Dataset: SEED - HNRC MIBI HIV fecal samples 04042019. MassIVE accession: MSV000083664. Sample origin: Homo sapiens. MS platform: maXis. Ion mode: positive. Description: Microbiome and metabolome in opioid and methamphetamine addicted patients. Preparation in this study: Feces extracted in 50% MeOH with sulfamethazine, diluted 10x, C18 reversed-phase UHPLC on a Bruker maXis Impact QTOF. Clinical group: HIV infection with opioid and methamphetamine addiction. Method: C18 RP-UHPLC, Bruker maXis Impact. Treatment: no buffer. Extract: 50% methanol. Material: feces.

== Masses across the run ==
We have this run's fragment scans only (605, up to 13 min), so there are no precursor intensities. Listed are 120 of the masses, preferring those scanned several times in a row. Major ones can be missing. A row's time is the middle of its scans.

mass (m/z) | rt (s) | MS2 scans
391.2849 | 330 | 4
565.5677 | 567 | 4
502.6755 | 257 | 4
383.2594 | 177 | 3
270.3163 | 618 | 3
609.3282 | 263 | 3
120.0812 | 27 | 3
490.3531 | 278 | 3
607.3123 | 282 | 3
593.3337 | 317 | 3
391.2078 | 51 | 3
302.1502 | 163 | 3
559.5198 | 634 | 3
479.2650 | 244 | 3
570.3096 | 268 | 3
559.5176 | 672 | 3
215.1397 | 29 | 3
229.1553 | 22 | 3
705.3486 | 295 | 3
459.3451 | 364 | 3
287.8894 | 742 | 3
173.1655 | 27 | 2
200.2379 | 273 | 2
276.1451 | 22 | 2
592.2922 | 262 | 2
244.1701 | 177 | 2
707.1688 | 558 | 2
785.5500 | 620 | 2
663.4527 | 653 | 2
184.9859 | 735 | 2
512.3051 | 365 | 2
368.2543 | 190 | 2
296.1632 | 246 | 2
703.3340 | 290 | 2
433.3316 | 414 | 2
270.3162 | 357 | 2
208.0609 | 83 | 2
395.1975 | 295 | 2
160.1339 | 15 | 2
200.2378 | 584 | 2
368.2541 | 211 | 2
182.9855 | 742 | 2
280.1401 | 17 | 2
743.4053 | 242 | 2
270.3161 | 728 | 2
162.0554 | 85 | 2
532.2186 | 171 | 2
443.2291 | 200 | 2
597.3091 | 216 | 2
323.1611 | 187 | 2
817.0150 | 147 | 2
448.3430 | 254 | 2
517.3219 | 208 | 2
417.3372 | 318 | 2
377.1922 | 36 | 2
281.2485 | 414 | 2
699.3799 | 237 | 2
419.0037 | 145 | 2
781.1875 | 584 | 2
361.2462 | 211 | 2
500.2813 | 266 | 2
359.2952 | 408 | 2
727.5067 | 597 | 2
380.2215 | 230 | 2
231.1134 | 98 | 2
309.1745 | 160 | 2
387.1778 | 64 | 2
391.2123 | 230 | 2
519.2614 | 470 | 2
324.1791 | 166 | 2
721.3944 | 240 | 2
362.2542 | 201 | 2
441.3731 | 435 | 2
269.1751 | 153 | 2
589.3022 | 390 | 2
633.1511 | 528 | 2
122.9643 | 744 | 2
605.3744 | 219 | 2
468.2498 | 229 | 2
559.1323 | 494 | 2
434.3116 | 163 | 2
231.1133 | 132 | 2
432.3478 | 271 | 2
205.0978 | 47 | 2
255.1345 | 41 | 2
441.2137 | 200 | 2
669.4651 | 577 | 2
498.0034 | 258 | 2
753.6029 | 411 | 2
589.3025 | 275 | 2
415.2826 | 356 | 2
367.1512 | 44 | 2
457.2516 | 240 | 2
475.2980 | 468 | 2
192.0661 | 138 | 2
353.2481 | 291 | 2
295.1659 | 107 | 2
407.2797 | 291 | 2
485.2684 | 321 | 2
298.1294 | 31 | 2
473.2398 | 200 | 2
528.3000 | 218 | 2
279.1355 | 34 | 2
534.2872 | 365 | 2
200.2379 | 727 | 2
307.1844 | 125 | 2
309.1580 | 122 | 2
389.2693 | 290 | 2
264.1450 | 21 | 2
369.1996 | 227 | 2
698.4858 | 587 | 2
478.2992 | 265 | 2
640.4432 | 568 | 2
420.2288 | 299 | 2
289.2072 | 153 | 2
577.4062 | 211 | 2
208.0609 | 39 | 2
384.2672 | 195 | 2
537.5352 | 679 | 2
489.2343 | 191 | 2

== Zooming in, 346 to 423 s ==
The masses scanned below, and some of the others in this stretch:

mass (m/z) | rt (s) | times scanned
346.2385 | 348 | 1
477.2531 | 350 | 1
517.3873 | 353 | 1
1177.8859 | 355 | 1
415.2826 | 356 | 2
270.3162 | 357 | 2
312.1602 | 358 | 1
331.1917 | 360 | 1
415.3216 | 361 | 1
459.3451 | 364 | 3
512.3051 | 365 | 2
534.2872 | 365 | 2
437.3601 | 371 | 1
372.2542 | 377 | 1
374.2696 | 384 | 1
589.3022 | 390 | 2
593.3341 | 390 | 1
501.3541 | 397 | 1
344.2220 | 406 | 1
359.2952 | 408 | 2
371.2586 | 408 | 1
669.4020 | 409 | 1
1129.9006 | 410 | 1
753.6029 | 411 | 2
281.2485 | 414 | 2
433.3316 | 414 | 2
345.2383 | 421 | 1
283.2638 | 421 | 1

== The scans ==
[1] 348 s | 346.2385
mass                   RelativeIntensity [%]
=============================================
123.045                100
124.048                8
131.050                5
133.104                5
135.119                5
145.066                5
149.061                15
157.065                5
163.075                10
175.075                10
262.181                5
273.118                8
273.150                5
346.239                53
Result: The ion is C21H32NO3+.
Fragment ions:
- 346.239: C21H32NO3+ (precursor)
- 273.150: C17H21O3+ (C4H11N lost)
- 262.181: C16H24NO2+ (C5H8O lost)
- 157.065: C11H9O+
- 149.061: C9H9O2+
- 145.066: C10H9O+
- 131.050: C9H7O+
- 123.045: C7H7O2+

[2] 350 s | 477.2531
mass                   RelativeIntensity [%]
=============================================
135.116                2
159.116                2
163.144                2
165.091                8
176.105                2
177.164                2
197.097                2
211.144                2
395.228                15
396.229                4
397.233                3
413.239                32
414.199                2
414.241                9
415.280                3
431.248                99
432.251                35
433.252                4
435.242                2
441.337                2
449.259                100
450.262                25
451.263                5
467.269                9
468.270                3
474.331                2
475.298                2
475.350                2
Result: Neutral losses: CO to 449.259, CH2O2 to 431.248, CH2O2 + H2O to 413.239.

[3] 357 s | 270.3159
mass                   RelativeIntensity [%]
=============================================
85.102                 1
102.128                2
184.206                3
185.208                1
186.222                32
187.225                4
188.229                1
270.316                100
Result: The ion is C18H40N+. Class: Organonitrogen compounds.
Fragment ions:
- 270.316: C18H40N+ (precursor)
- 186.222: C12H28N+ (C6H12 lost)
- 184.206: C12H26N+ (C6H14 lost)
- 102.128: C6H16N+

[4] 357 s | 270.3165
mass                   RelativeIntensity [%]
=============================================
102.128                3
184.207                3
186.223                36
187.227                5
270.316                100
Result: The ion is C18H40N+. Class: Organonitrogen compounds.
Fragment ions:
- 270.316: C18H40N+ (precursor)
- 186.223: C12H28N+ (C6H12 lost)
- 184.207: C12H26N+ (C6H14 lost)
- 102.128: C6H16N+

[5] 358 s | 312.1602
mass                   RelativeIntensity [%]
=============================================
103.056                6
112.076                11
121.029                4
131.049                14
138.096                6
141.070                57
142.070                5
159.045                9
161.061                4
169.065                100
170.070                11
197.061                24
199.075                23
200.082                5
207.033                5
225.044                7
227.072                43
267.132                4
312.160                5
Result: [M+H]+ of C19H21NO3, probably Piperettine, O=C(C=CC=CC=Cc1ccc2c(c1)OCO2)N1CCCCC1. Class: Benzodioxoles.
Fragment ions:
- 312.160: C19H22NO3+ (precursor)
- 227.072: C14H11O3+ (*C(=O)C=CC=CC=Cc1ccc2c(c1)OCO2)
- 199.075: C13H11O2+ (*C=CC=CC=Cc1ccc2c(c1)OCO2)
- 197.061: C13H9O2+
- 169.065: C12H9O+
- 159.045: C10H7O2+
- 141.070: C11H9+
- 131.049: C9H7O+
- 112.076: C6H10NO+ (*C(=O)N1CCCCC1)
Possible structures for C19H21NO3 [M+H]+ (probability):
- Piperettine, O=C(C=CC=CC=Cc1ccc2c(c1)OCO2)N1CCCCC1, p=0.70
- something else, p=0.30

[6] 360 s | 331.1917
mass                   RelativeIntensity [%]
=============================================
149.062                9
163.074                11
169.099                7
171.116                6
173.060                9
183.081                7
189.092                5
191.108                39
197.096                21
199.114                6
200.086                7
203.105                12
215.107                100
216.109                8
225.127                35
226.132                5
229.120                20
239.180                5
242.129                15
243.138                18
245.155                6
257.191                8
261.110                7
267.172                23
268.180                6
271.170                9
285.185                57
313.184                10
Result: C20H26O4, [M+H]+: carnosol or an isomer (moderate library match). CC(C)c1cc2c(c(O)c1O)C13CCCC(C)(C)C1CC2OC3=O. (Lipids and lipid-like molecules > Prenol lipids).
Fragment ions:
- 285.185: C19H25O2+ (CH2O2 lost)
- 271.170: C18H23O2+ (C2H4O2 lost)
- 257.191: C18H25O+ (C2H2O3 lost)
- 245.155: C16H21O2+ (C4H6O2 lost)
- 243.138: C16H19O2+ (C4H8O2 lost)
- 242.129: C16H18O2+•
- 239.180: C18H23+ (C2H4O4 lost)
- 225.127: C16H17O+
- 215.107: C14H15O2+
- 197.096: C14H13O+
- 191.108: C12H15O2+
- 189.092: C12H13O2+
- 183.081: C13H11O+
- 173.060: C11H9O2+

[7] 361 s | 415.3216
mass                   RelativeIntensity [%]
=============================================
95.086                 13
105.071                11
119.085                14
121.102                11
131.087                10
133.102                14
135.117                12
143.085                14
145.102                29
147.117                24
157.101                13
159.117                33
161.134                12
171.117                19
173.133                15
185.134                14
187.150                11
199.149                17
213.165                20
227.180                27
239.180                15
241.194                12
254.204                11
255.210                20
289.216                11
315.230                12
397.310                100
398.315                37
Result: [M+H-2H2O]+, C27H46O5, C(CCC(C)C(=O)O)C(C)C1CCC2C3C(O)CC4CC(O)CCC4(C)C3CC(O)C12C, trihydroxycholestanoic acid [level 2].
Fragment ions:
- 397.310: C27H41O2+ (H2O lost)
- 289.216: C19H29O2+
- 255.210: C19H27+
- 254.204: C19H26+•
- 241.194: C18H25+
- 239.180: C18H23+
- 227.180: C17H23+
- 213.165: C16H21+
- 199.149: C15H19+
- 187.150: C14H19+
- 185.134: C14H17+
- 173.133: C13H17+
- 171.117: C13H15+
- 159.117: C12H15+
- 157.101: C12H13+
- 147.117: C11H15+
- 145.102: C11H13+
- 143.085: C11H11+
- 135.117: C10H15+
- 133.102: C10H13+
- 131.087: C10H11+
- 121.102: C9H13+
- 119.085: C9H11+
- 105.071: C8H9+
- 95.086: C7H11+

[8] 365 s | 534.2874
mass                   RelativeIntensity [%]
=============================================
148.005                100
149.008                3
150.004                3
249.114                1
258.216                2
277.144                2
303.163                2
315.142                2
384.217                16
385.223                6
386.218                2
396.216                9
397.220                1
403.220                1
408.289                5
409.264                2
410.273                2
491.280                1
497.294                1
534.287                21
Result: Ion formula probably C27H45NNaO6S+.
Fragment ions:
- 534.287: C27H45NNaO6S+ (precursor)
- 408.289: C25H39NNaO2+
- 148.005: C2H7NNaO3S+
Possible structures for C27H45NO6S [M+Na]+ (probability):
- CC(C1CC1C(=O)NCCS(=O)(=O)O)C1CCC2C3C(O)CC4CC(O)CCC4(C)C3CCC12C, p=0.11
- CC(CC(C)C1CCC2C3C(=O)CC4CC(O)CCC4(C)C3CCC12C)C(=O)NCCS(=O)(=O)O, p=0.04
- something else, p=0.85

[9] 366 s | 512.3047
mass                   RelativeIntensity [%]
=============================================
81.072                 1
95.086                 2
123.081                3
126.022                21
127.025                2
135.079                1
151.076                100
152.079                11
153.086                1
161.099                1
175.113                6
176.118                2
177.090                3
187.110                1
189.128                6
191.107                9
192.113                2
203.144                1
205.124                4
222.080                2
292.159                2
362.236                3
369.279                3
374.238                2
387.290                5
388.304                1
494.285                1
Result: Likely formula C27H45NO6S ([M+H]+, ion C27H46NO6S+).
Fragment ions:
- 387.290: C25H39O3+
- 191.107: C12H15O2+
- 189.128: C13H17O+
- 175.113: C12H15O+
- 151.076: C9H11O2+
- 126.022: C2H8NO3S+
Possible structures for C27H45NO6S [M+H]+ (probability):
- Cc1c(O)cc2c(c1C)OC(C)(CCCC(C)CCCC(C)CCC(=O)NCCS(=O)(=O)O)CC2 (in silico), p=0.17
- something else, p=0.83

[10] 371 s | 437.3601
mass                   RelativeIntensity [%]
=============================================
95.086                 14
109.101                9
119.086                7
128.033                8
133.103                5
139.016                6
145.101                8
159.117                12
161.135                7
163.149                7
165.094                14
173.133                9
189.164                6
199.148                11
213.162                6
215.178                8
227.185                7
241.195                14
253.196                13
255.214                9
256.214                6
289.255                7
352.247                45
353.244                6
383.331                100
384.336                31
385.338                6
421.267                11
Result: [M+H]+ of C27H48O4; probably 5beta-cholestane-3alpha,7alpha,12alpha,26-tetrol, CC(CO)CCCC(C)C1CCC2C3C(O)CC4CC(O)CCC4(C)C3CC(O)C12C or a near isomer. Class: Steroids and steroid derivatives.
Fragment ions:
- 383.331: C27H43O+ (3 H2O lost)
- 289.255: C20H33O+
- 199.148: C15H19+
- 189.164: C14H21+
- 173.133: C13H17+
- 163.149: C12H19+
- 159.117: C12H15+
- 145.101: C11H13+
- 119.086: C9H11+
- 109.101: C8H13+
- 95.086: C7H11+

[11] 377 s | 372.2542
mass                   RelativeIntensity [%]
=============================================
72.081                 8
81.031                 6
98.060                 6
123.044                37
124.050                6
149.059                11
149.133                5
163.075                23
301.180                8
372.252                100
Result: Likely formula C23H33NO3 ([M+H]+, ion C23H34NO3+). Class: Phenols.
Fragment ions:
- 372.252: C23H34NO3+ (precursor)
- 301.180: C19H25O3+ (C4H9N lost)
- 163.075: C10H11O2+
- 149.133: C11H17+
- 123.044: C7H7O2+
- 98.060: C5H8NO+
- 72.081: C4H10N+
Possible structures for C23H33NO3 [M+H]+ (probability):
- O=C(C=CC=CCCCCCCCCc1ccc(O)c(O)c1)N1CCCC1 (in silico), p=0.17
- something else, p=0.83

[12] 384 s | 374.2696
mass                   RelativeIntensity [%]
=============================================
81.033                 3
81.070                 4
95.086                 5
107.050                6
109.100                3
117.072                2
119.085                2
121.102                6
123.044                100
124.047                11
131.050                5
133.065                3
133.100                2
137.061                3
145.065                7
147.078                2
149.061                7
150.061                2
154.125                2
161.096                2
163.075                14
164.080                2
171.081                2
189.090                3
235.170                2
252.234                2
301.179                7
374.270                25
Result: The ion is C23H36NO3+.
Fragment ions:
- 149.061: C9H9O2+
- 145.065: C10H9O+
- 131.050: C9H7O+
- 123.044: C7H7O2+
- 121.102: C9H13+
- 107.050: C7H7O+
- 95.086: C7H11+
- 81.070: C6H9+

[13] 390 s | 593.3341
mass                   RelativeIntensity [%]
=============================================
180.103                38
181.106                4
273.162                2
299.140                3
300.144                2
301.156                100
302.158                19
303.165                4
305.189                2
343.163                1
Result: The ion is C33H45N4O6+. Class: Tetrapyrroles and derivatives.
Fragment ions:
- 301.156: C17H21N2O3+
- 180.103: C10H14NO2+

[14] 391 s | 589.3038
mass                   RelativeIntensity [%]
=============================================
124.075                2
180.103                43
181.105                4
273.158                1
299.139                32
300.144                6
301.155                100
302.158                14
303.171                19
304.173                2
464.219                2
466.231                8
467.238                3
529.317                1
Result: Likely formula C33H40N4O6 ([M+H]+, ion C33H41N4O6+). Class: Tetrapyrroles and derivatives.
Fragment ions:
- 303.171: C17H23N2O3+
- 301.155: C17H21N2O3+
- 299.139: C17H19N2O3+
- 180.103: C10H14NO2+

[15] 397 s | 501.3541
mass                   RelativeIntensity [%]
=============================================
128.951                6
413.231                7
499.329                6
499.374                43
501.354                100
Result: Ion formula probably C29H50NaO5+. This ion alone may not settle the call.

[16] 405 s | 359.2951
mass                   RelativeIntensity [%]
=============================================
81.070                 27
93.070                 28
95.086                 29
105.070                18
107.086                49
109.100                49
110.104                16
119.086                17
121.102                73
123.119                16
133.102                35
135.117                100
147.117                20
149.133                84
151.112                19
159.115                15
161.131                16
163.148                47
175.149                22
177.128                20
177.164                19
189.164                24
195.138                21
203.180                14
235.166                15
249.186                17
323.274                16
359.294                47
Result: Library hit: Lithocholic acid; C24H40O3; [M+H-H2O]+; CC(CCC(=O)O)C1CCC2C3CCC4CC(O)CCC4(C)C3CCC12C.
Fragment ions:
- 359.294: C24H39O2+ (precursor)
- 323.274: C24H35+ (2 H2O lost)
- 249.186: C16H25O2+
- 203.180: C15H23+
- 195.138: C12H19O2+
- 189.164: C14H21+
- 177.164: C13H21+
- 177.128: C12H17O+
- 175.149: C13H19+
- 163.148: C12H19+
- 151.112: C10H15O+
- 149.133: C11H17+
- 147.117: C11H15+
- 135.117: C10H15+
- 133.102: C10H13+
- 121.102: C9H13+
- 119.086: C9H11+
- 109.100: C8H13+
- 107.086: C8H11+
- 105.070: C8H9+
- 95.086: C7H11+
- 93.070: C7H9+
- 81.070: C6H9+

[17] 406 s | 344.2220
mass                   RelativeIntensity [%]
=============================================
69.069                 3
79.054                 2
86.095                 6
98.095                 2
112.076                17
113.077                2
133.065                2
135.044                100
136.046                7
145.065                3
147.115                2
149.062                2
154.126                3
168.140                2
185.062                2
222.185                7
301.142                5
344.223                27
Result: Putatively Piperolein B (C21H29NO3, [M+H]+): O=C(CCCCCCC=Cc1ccc2c(c1)OCO2)N1CCCCC1.
Fragment ions:
- 344.223: C21H30NO3+ (precursor)
- 222.185: C14H24NO+ (*C=CCCCCCCC(=O)N1CCCCC1)
- 145.065: C10H9O+
- 135.044: C8H7O2+
- 133.065: C9H9O+
- 112.076: C6H10NO+ (*C(=O)N1CCCCC1)
- 79.054: C6H7+

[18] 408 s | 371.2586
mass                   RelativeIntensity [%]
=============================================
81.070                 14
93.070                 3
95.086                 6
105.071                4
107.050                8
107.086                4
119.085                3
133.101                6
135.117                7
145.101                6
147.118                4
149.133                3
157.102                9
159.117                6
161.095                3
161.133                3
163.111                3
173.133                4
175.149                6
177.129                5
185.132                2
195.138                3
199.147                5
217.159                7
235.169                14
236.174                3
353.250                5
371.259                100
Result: Likely formula C24H34O3 ([M+H]+, ion C24H35O3+). Class: Steroids and steroid derivatives.
Fragment ions:
- 371.259: C24H35O3+ (precursor)
- 353.250: C24H33O2+ (H2O lost)
- 235.169: C15H23O2+
- 217.159: C15H21O+
- 195.138: C12H19O2+
- 175.149: C13H19+
- 173.133: C13H17+
- 161.133: C12H17+
- 159.117: C12H15+
- 157.102: C12H13+
- 149.133: C11H17+
- 147.118: C11H15+
- 145.101: C11H13+
- 135.117: C10H15+
- 133.101: C10H13+
- 119.085: C9H11+
- 107.086: C8H11+
- 107.050: C7H7O+
- 105.071: C8H9+
- 95.086: C7H11+
- 93.070: C7H9+
- 81.070: C6H9+
Possible structures for C24H34O3 [M+H]+ (probability):
- CC(CCC(=O)O)C1CCC2C3C(=O)C=C4C=CCCC4(C)C3CCC12C (in silico), p=0.11
- CC12CCC(O)CC1=CC(=O)C1C2CCC2(C)C1CC(O)C2C1=CCCC1, p=0.10
- CC(CCC(=O)O)C1CCC2C3=CC=C4CC(=O)CCC4(C)C3CCC21C, p=0.06
- something else, p=0.73

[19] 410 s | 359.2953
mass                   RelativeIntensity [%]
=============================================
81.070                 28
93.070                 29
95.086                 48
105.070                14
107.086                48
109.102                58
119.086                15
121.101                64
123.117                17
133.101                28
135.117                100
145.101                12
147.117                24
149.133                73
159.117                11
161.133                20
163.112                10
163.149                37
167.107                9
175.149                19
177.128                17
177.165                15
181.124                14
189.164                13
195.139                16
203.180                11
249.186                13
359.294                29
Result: The ion is C24H39O2+. Class: Steroids and steroid derivatives.
Fragment ions:
- 359.294: C24H39O2+ (precursor)
- 249.186: C16H25O2+
- 203.180: C15H23+
- 195.139: C12H19O2+
- 189.164: C14H21+
- 181.124: C11H17O2+
- 177.165: C13H21+
- 177.128: C12H17O+
- 175.149: C13H19+
- 167.107: C10H15O2+
- 163.149: C12H19+
- 163.112: C11H15O+
- 161.133: C12H17+
- 159.117: C12H15+
- 149.133: C11H17+
- 147.117: C11H15+
- 145.101: C11H13+
- 135.117: C10H15+
- 133.101: C10H13+
- 123.117: C9H15+
- 121.101: C9H13+
- 119.086: C9H11+
- 109.102: C8H13+
- 107.086: C8H11+
- 105.070: C8H9+
- 95.086: C7H11+
- 93.070: C7H9+
- 81.070: C6H9+

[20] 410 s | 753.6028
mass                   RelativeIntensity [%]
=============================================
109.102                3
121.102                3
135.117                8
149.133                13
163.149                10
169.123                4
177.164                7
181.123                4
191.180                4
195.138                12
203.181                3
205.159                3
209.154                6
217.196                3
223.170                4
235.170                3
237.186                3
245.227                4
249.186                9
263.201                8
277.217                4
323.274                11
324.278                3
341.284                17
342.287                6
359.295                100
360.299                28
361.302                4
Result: Elutes with scan 16, and together they fit one molecule, C24H40O3, as [M+H-H2O]+ there and [2M+H]+ here. That would make the ion C48H81O6+.
Fragment ions:
- 359.295: C24H39O2+
- 341.284: C24H37O+
- 323.274: C24H35+
- 263.201: C17H27O2+
- 249.186: C16H25O2+
- 223.170: C14H23O2+
- 209.154: C13H21O2+
- 195.138: C12H19O2+
- 191.180: C14H23+
- 181.123: C11H17O2+
- 177.164: C13H21+
- 163.149: C12H19+
- 149.133: C11H17+
- 135.117: C10H15+

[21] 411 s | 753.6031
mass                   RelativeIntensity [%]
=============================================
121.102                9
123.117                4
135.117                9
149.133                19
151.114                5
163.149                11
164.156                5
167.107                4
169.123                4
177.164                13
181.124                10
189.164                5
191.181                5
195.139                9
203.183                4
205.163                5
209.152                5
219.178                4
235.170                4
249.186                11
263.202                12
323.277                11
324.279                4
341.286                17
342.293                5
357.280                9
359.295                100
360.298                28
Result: Comes out with scan 16, and the two masses fit one molecule, C24H40O3, as [M+H-H2O]+ there and [2M+H]+ here. That would make the ion C48H81O6+.
Fragment ions:
- 359.295: C24H39O2+
- 357.280: C24H37O2+
- 341.286: C24H37O+
- 263.202: C17H27O2+
- 249.186: C16H25O2+
- 235.170: C15H23O2+
- 195.139: C12H19O2+
- 189.164: C14H21+
- 177.164: C13H21+
- 169.123: C10H17O2+
- 163.149: C12H19+
- 149.133: C11H17+
- 135.117: C10H15+
- 123.117: C9H15+
- 121.102: C9H13+

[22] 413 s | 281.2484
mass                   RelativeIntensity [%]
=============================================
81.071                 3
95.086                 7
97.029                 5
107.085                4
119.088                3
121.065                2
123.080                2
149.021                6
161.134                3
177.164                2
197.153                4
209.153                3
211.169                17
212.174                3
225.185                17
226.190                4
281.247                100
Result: Likely formula C18H32O2 ([M+H]+, ion C18H33O2+).
Fragment ions:
- 281.247: C18H33O2+ (precursor)
- 225.185: C14H25O2+ (C4H8 lost)
- 211.169: C13H23O2+ (C5H10 lost)
- 209.153: C13H21O2+ (C5H12 lost)
- 197.153: C12H21O2+ (C6H12 lost)
- 177.164: C13H21+
- 123.080: C8H11O+
- 121.065: C8H9O+
- 107.085: C8H11+
- 97.029: C5H5O2+
- 95.086: C7H11+
- 81.071: C6H9+

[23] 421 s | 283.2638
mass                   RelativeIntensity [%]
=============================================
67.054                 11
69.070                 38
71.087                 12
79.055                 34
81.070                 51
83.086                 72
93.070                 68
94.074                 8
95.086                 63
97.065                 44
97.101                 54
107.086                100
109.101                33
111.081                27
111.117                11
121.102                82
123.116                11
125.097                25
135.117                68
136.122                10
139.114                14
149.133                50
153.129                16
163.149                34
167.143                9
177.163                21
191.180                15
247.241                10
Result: Likely formula C18H34O2 ([M+H]+, ion C18H35O2+). Class: Fatty Acyls.
Fragment ions:
- 167.143: C11H19O+
- 153.129: C10H17O+
- 149.133: C11H17+
- 135.117: C10H15+
- 125.097: C8H13O+
- 123.116: C9H15+
- 121.102: C9H13+
- 111.117: C8H15+
- 111.081: C7H11O+
- 109.101: C8H13+
- 107.086: C8H11+
- 97.101: C7H13+
- 97.065: C6H9O+
- 95.086: C7H11+
- 93.070: C7H9+
- 83.086: C6H11+
- 81.070: C6H9+
- 79.055: C6H7+
- 69.070: C5H9+
- 67.054: C5H7+

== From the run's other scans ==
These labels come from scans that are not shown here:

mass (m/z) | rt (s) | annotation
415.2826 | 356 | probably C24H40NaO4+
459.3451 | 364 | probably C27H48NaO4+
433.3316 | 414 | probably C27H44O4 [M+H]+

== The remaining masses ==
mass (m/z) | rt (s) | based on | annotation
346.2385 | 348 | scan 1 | C21H32NO3+
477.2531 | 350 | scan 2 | unassigned
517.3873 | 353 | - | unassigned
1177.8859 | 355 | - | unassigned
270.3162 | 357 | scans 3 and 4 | C18H40N+
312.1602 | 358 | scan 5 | likely Piperettine, C19H21NO3 [M+H]+
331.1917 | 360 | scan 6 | tentatively carnosol or an isomer, C20H26O4 [M+H]+
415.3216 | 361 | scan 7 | putatively trihydroxycholestanoic acid, C27H46O5 [M+H-2H2O]+
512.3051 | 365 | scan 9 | probably C27H45NO6S [M+H]+
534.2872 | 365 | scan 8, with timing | probably [M+Na]+ of the molecule that gives 512.3051 (C27H45NO6S)
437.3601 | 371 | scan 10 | likely 5beta-cholestane-3alpha,7alpha,12alpha,26-tetrol or an isomer, C27H48O4 [M+H]+
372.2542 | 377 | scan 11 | probably C23H33NO3 [M+H]+
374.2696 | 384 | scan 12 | C23H36NO3+
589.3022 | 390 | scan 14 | probably C33H40N4O6 [M+H]+
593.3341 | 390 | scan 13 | C33H45N4O6+
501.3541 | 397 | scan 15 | tentatively C29H50NaO5+
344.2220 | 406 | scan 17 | putatively Piperolein B, C21H29NO3 [M+H]+
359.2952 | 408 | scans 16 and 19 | putatively Lithocholic acid, C24H40O3 [M+H-H2O]+
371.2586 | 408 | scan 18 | probably C24H34O3 [M+H]+
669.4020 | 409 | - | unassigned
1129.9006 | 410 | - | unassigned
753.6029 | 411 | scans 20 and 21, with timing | probably [2M+H]+ of the molecule that gives 359.2952 (putatively Lithocholic acid)
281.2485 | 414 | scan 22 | probably C18H32O2 [M+H]+
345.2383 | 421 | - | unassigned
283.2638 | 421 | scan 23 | probably C18H34O2 [M+H]+

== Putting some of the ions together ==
- At 365 s, 2 masses probably come from one molecule, C27H45NO6S: 512.3051 [M+H]+ and 534.2872 [M+Na]+.
- At 408 s, 2 masses probably come from one molecule, putatively Lithocholic acid (C24H40O3): 359.2952 [M+H-H2O]+ and 753.6029 [2M+H]+.